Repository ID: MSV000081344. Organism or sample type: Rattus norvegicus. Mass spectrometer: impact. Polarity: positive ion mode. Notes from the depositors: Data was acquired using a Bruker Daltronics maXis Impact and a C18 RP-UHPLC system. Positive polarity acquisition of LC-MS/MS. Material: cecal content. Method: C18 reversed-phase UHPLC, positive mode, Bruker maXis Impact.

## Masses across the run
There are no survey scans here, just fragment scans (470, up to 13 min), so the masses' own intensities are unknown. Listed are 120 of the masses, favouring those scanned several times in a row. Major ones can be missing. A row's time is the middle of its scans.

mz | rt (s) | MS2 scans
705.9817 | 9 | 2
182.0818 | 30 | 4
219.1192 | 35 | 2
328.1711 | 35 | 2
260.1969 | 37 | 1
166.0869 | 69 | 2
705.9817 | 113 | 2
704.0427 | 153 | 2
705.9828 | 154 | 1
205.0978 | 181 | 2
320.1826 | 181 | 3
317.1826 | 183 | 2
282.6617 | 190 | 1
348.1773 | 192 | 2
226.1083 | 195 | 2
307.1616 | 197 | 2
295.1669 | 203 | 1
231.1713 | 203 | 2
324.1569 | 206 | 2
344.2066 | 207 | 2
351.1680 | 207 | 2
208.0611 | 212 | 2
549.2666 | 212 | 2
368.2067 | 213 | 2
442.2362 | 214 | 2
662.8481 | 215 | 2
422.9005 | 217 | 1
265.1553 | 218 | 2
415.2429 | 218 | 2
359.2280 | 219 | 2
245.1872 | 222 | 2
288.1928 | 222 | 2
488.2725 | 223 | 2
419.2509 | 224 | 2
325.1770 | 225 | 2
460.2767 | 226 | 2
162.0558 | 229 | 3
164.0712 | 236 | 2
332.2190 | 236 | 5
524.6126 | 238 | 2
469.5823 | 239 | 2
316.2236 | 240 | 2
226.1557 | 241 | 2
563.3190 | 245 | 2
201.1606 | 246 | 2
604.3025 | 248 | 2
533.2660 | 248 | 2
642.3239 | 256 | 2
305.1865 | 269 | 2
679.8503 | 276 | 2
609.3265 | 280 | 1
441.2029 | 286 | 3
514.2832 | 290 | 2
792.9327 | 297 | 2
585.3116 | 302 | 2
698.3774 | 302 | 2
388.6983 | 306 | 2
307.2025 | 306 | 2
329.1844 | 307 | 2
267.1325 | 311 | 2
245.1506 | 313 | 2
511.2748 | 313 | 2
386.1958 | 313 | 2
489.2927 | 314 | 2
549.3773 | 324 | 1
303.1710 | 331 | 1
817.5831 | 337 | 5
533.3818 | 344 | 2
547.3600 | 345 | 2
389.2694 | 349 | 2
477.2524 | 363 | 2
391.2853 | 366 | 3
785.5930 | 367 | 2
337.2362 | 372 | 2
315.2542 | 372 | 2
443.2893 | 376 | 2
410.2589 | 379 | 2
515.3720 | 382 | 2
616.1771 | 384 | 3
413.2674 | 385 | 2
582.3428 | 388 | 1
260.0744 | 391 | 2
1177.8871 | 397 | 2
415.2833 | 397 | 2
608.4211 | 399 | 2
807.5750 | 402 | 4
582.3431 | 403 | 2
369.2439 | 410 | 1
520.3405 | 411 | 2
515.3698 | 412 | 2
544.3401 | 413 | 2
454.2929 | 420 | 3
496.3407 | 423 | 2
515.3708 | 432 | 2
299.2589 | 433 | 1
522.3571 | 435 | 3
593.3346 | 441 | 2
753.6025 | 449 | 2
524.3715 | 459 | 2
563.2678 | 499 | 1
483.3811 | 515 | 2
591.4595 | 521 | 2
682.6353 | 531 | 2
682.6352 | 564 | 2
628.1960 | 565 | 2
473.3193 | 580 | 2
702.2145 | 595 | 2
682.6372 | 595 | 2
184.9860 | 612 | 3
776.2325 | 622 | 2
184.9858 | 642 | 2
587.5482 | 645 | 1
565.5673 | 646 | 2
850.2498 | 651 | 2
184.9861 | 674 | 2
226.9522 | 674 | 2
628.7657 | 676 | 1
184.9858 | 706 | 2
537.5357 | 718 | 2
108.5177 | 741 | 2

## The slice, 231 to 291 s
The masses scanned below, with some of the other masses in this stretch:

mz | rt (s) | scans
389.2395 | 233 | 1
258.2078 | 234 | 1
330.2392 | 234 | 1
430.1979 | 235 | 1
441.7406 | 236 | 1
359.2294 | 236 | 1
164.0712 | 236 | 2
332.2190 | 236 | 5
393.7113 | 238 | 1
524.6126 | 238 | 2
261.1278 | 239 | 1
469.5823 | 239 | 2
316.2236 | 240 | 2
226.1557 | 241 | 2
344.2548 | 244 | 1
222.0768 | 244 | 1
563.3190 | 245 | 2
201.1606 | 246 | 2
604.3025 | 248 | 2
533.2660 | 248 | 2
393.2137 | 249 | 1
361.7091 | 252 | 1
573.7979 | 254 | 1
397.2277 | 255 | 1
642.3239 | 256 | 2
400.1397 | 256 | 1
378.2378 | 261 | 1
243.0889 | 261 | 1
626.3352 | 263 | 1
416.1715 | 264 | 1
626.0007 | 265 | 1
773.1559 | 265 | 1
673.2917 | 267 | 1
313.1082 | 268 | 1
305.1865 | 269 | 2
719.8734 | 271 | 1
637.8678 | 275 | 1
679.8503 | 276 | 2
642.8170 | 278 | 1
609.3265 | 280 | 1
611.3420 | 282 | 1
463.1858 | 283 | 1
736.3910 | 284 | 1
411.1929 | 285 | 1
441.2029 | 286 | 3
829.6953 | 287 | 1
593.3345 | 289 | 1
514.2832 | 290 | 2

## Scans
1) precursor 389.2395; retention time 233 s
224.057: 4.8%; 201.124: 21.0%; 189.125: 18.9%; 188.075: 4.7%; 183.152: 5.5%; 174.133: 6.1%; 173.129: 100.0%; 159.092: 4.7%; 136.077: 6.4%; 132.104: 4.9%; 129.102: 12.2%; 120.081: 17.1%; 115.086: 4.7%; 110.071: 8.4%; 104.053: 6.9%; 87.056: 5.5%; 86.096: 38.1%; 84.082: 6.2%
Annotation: Likely formula C17H32N4O6 ([M+H]+, ion C17H33N4O6+). Likely class: Polypeptides.
Candidates for C17H32N4O6 [M+H]+, with the chance of each:
  CC(C)CC(NC(=O)C(N)CO)C(=O)NC(CC(C)C)C(=O)NCC(=O)O (in silico) (12%)
  CCC(C)C(NC(=O)C(N)CO)C(=O)NC(CC(C)C)C(=O)NCC(=O)O (in silico) (3%)
  not listed (85%)

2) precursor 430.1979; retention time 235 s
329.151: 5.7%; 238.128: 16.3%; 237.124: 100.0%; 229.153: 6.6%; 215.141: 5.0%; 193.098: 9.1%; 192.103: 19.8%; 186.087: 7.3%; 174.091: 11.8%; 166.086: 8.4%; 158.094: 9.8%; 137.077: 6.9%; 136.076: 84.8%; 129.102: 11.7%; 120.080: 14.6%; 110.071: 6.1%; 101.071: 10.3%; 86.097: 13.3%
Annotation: Tentatively Thr-Tyr-Phe, CC(O)C(N)C(=O)NC(Cc1ccc(O)cc1)C(=O)NC(Cc1ccccc1)C(=O)O or a related isomer (C22H27N3O6, [M+H]+).

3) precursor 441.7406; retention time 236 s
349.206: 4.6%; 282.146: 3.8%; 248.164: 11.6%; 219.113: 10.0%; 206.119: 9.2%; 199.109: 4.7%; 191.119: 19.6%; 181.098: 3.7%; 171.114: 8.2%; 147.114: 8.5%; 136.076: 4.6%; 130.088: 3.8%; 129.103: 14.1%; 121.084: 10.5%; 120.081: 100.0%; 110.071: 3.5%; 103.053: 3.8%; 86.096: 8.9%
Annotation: Small ions: 129.103 C6H13N2O+, 120.081 C8H10N+, 86.096 C5H12N+. Commonly read as 120.081 (phenylalanine immonium), though other structures fit.

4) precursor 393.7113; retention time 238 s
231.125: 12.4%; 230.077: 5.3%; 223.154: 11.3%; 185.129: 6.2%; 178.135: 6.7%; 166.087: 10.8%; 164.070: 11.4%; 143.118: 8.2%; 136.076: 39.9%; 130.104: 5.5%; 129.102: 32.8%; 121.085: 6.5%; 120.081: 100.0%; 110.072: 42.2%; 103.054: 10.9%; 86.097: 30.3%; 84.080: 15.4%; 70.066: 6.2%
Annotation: Small ions: 120.081 C8H10N+, 103.054 C8H7+, 86.097 C5H12N+, 84.080 C5H10N+, 70.066 C4H8N+. Commonly read as 120.081 (phenylalanine immonium), 84.080 (lysine or pipecolate immonium), though other structures fit.

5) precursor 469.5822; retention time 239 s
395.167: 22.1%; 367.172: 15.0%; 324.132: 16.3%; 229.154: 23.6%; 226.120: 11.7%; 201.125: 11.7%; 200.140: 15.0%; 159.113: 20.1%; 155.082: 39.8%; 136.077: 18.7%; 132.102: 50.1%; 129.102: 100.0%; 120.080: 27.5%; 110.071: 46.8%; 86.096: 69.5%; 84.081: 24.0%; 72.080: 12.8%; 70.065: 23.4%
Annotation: Small ions: 120.080 C8H10N+, 110.071 C5H8N3+, 86.096 C5H12N+, 84.081 C5H10N+, 70.065 C4H8N+. Commonly read as 120.080 (phenylalanine immonium), 110.071 (histidine immonium), 86.096 (leucine or isoleucine immonium), though other structures fit.

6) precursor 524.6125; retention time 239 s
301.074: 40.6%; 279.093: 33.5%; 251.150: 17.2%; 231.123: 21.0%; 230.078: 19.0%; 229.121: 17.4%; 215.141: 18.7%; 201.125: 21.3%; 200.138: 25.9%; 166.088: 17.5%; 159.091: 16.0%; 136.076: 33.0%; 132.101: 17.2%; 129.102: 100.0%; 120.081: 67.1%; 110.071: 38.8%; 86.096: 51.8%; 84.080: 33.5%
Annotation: Small ions: 166.088 C9H12NO2+, 120.081 C8H10N+, 110.071 C5H8N3+, 86.096 C5H12N+, 84.080 C5H10N+. Commonly read as 120.081 (phenylalanine immonium), 110.071 (histidine immonium), 86.096 (leucine or isoleucine immonium), though other structures fit.

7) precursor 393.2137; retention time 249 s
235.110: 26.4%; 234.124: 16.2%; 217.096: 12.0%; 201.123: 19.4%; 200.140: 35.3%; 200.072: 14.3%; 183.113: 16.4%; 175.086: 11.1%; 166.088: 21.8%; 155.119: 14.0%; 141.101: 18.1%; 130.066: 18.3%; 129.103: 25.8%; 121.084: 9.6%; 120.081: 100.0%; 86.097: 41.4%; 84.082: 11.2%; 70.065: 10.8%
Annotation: Peaks explained: 200.140 C9H18N3O2+, 129.103 C6H13N2O+, 120.081 C8H10N+, 86.097 C5H12N+. Tentatively Leu-Asn-Phe, CC(C)CC(N)C(=O)NC(CC(N)=O)C(=O)NC(Cc1ccccc1)C(=O)O or a related isomer (C19H28N4O5, [M+H]+).

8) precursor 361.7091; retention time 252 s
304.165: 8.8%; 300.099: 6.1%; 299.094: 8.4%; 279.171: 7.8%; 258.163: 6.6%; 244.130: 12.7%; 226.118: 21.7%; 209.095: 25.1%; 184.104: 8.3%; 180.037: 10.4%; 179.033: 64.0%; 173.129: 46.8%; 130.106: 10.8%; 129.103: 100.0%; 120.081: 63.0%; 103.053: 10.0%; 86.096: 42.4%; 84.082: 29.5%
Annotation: Small ions: 129.103 C6H13N2O+, 120.081 C8H10N+, 86.096 C5H12N+, 84.082 C5H10N+. Commonly read as 120.081 (phenylalanine immonium), 86.096 (leucine or isoleucine immonium), 84.082 (lysine or pipecolate immonium), though other structures fit.

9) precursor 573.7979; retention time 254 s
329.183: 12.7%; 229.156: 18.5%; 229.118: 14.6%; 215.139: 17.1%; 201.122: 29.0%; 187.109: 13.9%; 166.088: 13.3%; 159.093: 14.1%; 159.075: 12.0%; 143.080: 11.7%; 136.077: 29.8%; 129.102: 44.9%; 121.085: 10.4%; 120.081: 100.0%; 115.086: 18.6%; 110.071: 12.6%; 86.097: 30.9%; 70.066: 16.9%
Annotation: Small ions: 120.081 C8H10N+, 115.086 C5H11N2O+, 110.071 C5H8N3+, 86.097 C5H12N+. Commonly read as 120.081 (phenylalanine immonium), 86.097 (leucine or isoleucine immonium), though other structures fit.

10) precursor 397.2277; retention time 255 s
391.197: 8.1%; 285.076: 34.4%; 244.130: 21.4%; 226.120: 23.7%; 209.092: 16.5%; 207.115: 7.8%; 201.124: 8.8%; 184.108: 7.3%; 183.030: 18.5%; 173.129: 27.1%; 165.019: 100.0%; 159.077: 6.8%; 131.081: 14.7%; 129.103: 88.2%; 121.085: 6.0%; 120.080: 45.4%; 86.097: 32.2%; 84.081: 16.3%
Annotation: Small ions: 131.081 C5H11N2O2+, 120.080 C8H10N+, 86.097 C5H12N+, 84.081 C5H10N+. Commonly read as 120.080 (phenylalanine immonium), 86.097 (leucine or isoleucine immonium), 84.081 (lysine or pipecolate immonium), though other structures fit.

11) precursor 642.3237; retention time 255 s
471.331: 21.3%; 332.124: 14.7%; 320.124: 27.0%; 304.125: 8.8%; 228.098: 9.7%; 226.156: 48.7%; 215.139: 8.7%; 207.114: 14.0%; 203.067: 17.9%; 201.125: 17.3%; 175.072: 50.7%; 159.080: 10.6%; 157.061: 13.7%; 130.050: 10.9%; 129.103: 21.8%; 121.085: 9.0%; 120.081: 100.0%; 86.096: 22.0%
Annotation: Small ions: 130.050 C5H8NO3+, 129.103 C6H13N2O+, 120.081 C8H10N+, 86.096 C5H12N+. Commonly read as 120.081 (phenylalanine immonium), 86.096 (leucine or isoleucine immonium), though other structures fit.

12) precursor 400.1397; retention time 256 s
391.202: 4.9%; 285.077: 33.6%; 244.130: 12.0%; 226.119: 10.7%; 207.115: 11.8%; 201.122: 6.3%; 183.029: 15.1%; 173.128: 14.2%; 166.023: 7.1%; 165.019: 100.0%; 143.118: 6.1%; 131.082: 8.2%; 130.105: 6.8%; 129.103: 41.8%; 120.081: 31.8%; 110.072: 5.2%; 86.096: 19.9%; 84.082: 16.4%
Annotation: Likely formula C21H21NO7 ([M+H]+, ion C21H22NO7+). Likely class: Flavonoids. A better scan would help confirm this.
Candidates for C21H21NO7 [M+H]+, with the chance of each:
  O=C1CC(c2ccc(O)cc2)Oc2cc(O)c(CN3CCCC3C(=O)O)c(O)c21 (in silico) (12%)
  not listed (88%)

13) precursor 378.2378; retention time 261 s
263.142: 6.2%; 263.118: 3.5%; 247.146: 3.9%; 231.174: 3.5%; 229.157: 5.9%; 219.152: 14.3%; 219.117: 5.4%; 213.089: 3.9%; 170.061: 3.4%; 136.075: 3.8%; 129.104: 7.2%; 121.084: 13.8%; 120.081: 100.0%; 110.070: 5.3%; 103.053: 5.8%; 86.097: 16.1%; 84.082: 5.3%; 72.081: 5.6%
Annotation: Fragment formulas: 219.117 C17H15+, 120.081 C8H10N+, 103.053 C8H7+, 86.097 C5H12N+, 84.082 C5H10N+, 72.081 C4H10N+. Likely formula C20H31N3O4 ([M+H]+, ion C20H32N3O4+).
Candidates for C20H31N3O4 [M+H]+, with the chance of each:
  Phe-Val-Ile, CCC(C)C(NC(=O)C(NC(=O)C(N)Cc1ccccc1)C(C)C)C(=O)O (5%)
  Phe-Leu-Val, CC(C)CC(NC(=O)C(N)Cc1ccccc1)C(=O)NC(C(=O)O)C(C)C (5%)
  Phe-Ile-Val, CCC(C)C(NC(=O)C(N)Cc1ccccc1)C(=O)NC(C(=O)O)C(C)C (4%)
  not listed (86%)

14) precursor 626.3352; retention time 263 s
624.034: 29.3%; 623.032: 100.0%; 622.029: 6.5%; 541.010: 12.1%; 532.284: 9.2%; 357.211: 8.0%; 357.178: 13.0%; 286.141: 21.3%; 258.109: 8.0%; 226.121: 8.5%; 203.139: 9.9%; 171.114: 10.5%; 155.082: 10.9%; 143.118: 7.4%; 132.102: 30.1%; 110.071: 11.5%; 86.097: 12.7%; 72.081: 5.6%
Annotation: Small ions: 110.071 C5H8N3+, 86.097 C5H12N+, 72.081 C4H10N+.

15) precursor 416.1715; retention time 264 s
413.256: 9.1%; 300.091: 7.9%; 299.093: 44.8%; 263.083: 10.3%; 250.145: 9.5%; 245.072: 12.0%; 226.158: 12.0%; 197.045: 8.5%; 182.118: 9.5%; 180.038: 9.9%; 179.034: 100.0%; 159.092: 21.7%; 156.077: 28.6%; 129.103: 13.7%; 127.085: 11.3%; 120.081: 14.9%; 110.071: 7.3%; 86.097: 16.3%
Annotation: Assigned ions: 299.093 C17H15O5+, 250.145 C14H20NO3+, 182.118 C10H16NO2+, 179.034 C9H7O4+, 120.081 C8H10N+, 86.097 C5H12N+. Ion formula probably C22H26NO7+.

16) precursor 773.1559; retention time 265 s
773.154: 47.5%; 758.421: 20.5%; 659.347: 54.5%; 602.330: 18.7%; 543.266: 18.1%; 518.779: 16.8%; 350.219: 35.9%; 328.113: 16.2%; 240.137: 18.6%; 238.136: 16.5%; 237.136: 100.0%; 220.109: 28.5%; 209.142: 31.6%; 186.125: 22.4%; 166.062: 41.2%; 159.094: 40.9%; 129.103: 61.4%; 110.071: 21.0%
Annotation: Small ions: 129.103 C6H13N2O+, 110.071 C5H8N3+. Commonly read as 110.071 (histidine immonium), though other structures fit.

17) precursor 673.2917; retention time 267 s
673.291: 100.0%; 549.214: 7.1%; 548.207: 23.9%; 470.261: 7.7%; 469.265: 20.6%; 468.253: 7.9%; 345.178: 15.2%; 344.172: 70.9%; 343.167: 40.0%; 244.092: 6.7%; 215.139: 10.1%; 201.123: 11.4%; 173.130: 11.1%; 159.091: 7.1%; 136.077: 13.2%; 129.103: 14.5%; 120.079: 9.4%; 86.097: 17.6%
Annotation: Small ions: 136.077 C8H10NO+, 129.103 C6H13N2O+, 86.097 C5H12N+. Commonly read as 136.077 (tyrosine immonium), 86.097 (leucine or isoleucine immonium), though other structures fit.

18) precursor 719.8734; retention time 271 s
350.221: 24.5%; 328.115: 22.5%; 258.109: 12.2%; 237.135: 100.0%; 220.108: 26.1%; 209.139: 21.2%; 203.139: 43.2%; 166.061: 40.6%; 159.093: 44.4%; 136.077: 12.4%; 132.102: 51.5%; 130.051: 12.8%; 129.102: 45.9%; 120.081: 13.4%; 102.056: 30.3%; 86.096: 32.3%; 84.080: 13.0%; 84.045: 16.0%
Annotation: Small ions: 120.081 C8H10N+, 102.056 C4H8NO2+, 86.096 C5H12N+, 84.080 C5H10N+, 84.045 C4H6NO+. Commonly read as 86.096 (leucine or isoleucine immonium), 84.045 (glutamate or glutamine fragment), though other structures fit.

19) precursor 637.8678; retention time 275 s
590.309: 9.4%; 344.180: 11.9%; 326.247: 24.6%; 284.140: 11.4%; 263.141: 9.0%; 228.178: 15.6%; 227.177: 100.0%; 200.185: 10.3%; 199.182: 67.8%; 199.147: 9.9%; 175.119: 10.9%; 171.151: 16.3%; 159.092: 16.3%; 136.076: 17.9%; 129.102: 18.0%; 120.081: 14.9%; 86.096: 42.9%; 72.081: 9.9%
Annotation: Small ions: 159.092 C10H11N2+, 136.076 C8H10NO+, 120.081 C8H10N+, 86.096 C5H12N+, 72.081 C4H10N+. Commonly read as 159.092 (tryptophan immonium), 136.076 (tyrosine immonium), 86.096 (leucine or isoleucine immonium), though other structures fit.

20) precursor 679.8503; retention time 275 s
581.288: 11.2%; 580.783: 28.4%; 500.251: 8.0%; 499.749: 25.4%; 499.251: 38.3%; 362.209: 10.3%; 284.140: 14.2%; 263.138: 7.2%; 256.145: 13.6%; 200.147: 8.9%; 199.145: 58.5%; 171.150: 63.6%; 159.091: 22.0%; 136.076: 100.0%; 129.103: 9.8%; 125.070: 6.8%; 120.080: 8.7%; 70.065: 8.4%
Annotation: Small ions: 171.150 C9H19N2O+, 136.076 C8H10NO+, 129.103 C6H13N2O+, 70.065 C4H8N+. Commonly read as 136.076 (tyrosine immonium), though other structures fit.

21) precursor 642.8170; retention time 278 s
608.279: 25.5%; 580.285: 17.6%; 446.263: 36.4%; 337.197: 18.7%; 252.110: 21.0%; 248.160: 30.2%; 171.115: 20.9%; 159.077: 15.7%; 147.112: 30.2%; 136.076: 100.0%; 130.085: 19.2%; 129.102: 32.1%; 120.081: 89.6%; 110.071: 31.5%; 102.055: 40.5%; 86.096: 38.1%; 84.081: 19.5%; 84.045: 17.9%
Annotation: Small ions: 120.081 C8H10N+, 110.071 C5H8N3+, 102.055 C4H8NO2+, 86.096 C5H12N+, 84.081 C5H10N+. Commonly read as 120.081 (phenylalanine immonium), 110.071 (histidine immonium), 86.096 (leucine or isoleucine immonium), though other structures fit.

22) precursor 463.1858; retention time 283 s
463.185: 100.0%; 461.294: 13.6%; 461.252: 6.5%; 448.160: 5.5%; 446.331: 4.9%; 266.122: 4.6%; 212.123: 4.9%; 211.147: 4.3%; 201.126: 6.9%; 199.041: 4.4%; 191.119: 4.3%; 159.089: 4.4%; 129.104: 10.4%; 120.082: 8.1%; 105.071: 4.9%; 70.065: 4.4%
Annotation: The ion is C24H28N2NaO6+. Another ion of the same compound would help confirm this.

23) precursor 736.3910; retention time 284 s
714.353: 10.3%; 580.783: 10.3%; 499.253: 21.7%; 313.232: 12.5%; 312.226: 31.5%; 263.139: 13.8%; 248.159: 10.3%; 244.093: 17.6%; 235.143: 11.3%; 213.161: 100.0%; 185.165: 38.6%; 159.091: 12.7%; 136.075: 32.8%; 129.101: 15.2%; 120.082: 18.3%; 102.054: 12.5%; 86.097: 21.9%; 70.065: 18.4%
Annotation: Small ions: 120.082 C8H10N+, 86.097 C5H12N+, 70.065 C4H8N+. Commonly read as 120.082 (phenylalanine immonium), 86.097 (leucine or isoleucine immonium), 70.065 (proline immonium), though other structures fit.

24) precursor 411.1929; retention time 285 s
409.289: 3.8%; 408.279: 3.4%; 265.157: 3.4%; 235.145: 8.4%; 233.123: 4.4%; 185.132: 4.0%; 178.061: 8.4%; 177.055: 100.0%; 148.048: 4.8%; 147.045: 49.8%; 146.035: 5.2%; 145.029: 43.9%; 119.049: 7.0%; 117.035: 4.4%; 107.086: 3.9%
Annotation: [M+H]+ of C23H26N2O5, probably COc1cc(C=CC(=O)NCCCCNC(=O)C=Cc2ccc(O)cc2)ccc1O.
Candidates for C23H26N2O5 [M+H]+, with the chance of each:
  COc1cc(C=CC(=O)NCCCCNC(=O)C=Cc2ccc(O)cc2)ccc1O (71%)
  Coumaroyl feruloylputrescine, COc1cc(C=CC(=O)N(CCCCN)C(=O)C=Cc2ccc(O)cc2)ccc1O (4%)
  not listed (25%)

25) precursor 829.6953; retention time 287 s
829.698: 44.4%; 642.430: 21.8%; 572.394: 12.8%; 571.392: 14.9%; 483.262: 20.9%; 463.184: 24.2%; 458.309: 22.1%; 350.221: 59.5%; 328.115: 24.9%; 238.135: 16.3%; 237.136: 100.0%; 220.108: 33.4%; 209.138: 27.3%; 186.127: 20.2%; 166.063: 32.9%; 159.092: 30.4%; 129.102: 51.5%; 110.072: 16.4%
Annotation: Small ions: 159.092 C10H11N2+. Commonly read as 159.092 (tryptophan immonium), though other structures fit.

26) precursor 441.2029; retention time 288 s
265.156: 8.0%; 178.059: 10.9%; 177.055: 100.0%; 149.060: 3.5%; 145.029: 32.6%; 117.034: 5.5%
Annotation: C24H28N2O6, seen as [M+H]+. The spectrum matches Diferuloyl putrescine, COc1cc(C=CC(=O)NCCCCNC(=O)C=Cc2ccc(O)c(OC)c2)ccc1O (MSI level 2).

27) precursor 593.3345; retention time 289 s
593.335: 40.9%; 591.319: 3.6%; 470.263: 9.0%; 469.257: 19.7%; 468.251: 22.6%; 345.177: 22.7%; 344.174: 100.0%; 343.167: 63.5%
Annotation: Fragment formulas: 469.257 C28H37O6+, 468.251 C26H34N3O5+, 343.167 C19H23N2O4+. Likely formula C33H44N4O6 ([M+H]+, ion C33H45N4O6+).
Candidates for C33H44N4O6 [M+H]+, with the chance of each:
  CCC1=C(C)C(Cc2[nH]c(C=C3N=C(CC4NC(=O)C(C)C4CC)C(C)=C3CCC(=O)O)c(CCC(=O)O)c2C)NC1=O (in silico) (16%)
  not listed (84%)

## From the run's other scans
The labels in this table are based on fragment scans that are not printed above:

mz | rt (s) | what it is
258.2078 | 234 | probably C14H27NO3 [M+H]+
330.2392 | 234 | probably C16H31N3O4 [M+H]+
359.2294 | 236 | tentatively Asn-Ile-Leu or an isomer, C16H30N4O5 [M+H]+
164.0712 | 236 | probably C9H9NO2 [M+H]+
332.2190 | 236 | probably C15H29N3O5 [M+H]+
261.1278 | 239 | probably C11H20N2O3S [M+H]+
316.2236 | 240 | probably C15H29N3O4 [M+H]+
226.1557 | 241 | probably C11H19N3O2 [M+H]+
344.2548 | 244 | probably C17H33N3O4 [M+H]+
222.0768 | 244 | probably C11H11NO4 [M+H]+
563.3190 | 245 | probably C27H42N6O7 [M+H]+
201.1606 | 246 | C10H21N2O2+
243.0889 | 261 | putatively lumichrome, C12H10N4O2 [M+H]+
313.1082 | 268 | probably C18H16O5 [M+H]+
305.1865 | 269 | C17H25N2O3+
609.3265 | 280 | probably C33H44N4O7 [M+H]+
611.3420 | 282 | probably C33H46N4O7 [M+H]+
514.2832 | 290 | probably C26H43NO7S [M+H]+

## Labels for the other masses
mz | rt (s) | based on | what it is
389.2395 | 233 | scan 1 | probably C17H32N4O6 [M+H]+
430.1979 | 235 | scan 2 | tentatively Thr-Tyr-Phe or an isomer, C22H27N3O6 [M+H]+
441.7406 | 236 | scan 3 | unknown
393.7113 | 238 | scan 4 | unknown
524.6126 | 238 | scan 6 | unknown
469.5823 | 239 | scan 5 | unknown
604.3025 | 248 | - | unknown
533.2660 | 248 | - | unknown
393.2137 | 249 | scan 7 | tentatively Leu-Asn-Phe or an isomer, C19H28N4O5 [M+H]+
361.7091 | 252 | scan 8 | unknown
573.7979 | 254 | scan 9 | unknown
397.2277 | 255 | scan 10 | unknown
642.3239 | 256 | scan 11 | unknown
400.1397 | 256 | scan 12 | probably C21H21NO7 [M+H]+
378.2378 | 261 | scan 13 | probably C20H31N3O4 [M+H]+
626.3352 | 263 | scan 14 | unknown
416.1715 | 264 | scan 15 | tentatively C22H26NO7+
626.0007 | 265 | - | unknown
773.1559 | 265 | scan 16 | unknown
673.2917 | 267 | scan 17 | unknown
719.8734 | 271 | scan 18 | unknown
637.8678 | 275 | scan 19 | unknown
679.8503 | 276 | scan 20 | unknown
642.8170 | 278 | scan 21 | unknown
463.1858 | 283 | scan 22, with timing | probably [M+Na]+ of the molecule that gives 441.2029 (putatively Diferuloyl putrescine)
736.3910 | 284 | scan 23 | unknown
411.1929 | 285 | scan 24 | likely COc1cc(C=CC(=O)NCCCCNC(=O)C=Cc2ccc(O)cc2)ccc1O, C23H26N2O5 [M+H]+
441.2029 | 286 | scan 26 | putatively Diferuloyl putrescine, C24H28N2O6 [M+H]+
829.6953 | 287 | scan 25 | unknown
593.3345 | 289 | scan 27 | probably C33H44N4O6 [M+H]+

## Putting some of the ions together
- At 286 s, 2 masses probably come from one molecule, putatively Diferuloyl putrescine (C24H28N2O6): 441.2029 [M+H]+ and 463.1858 [M+Na]+.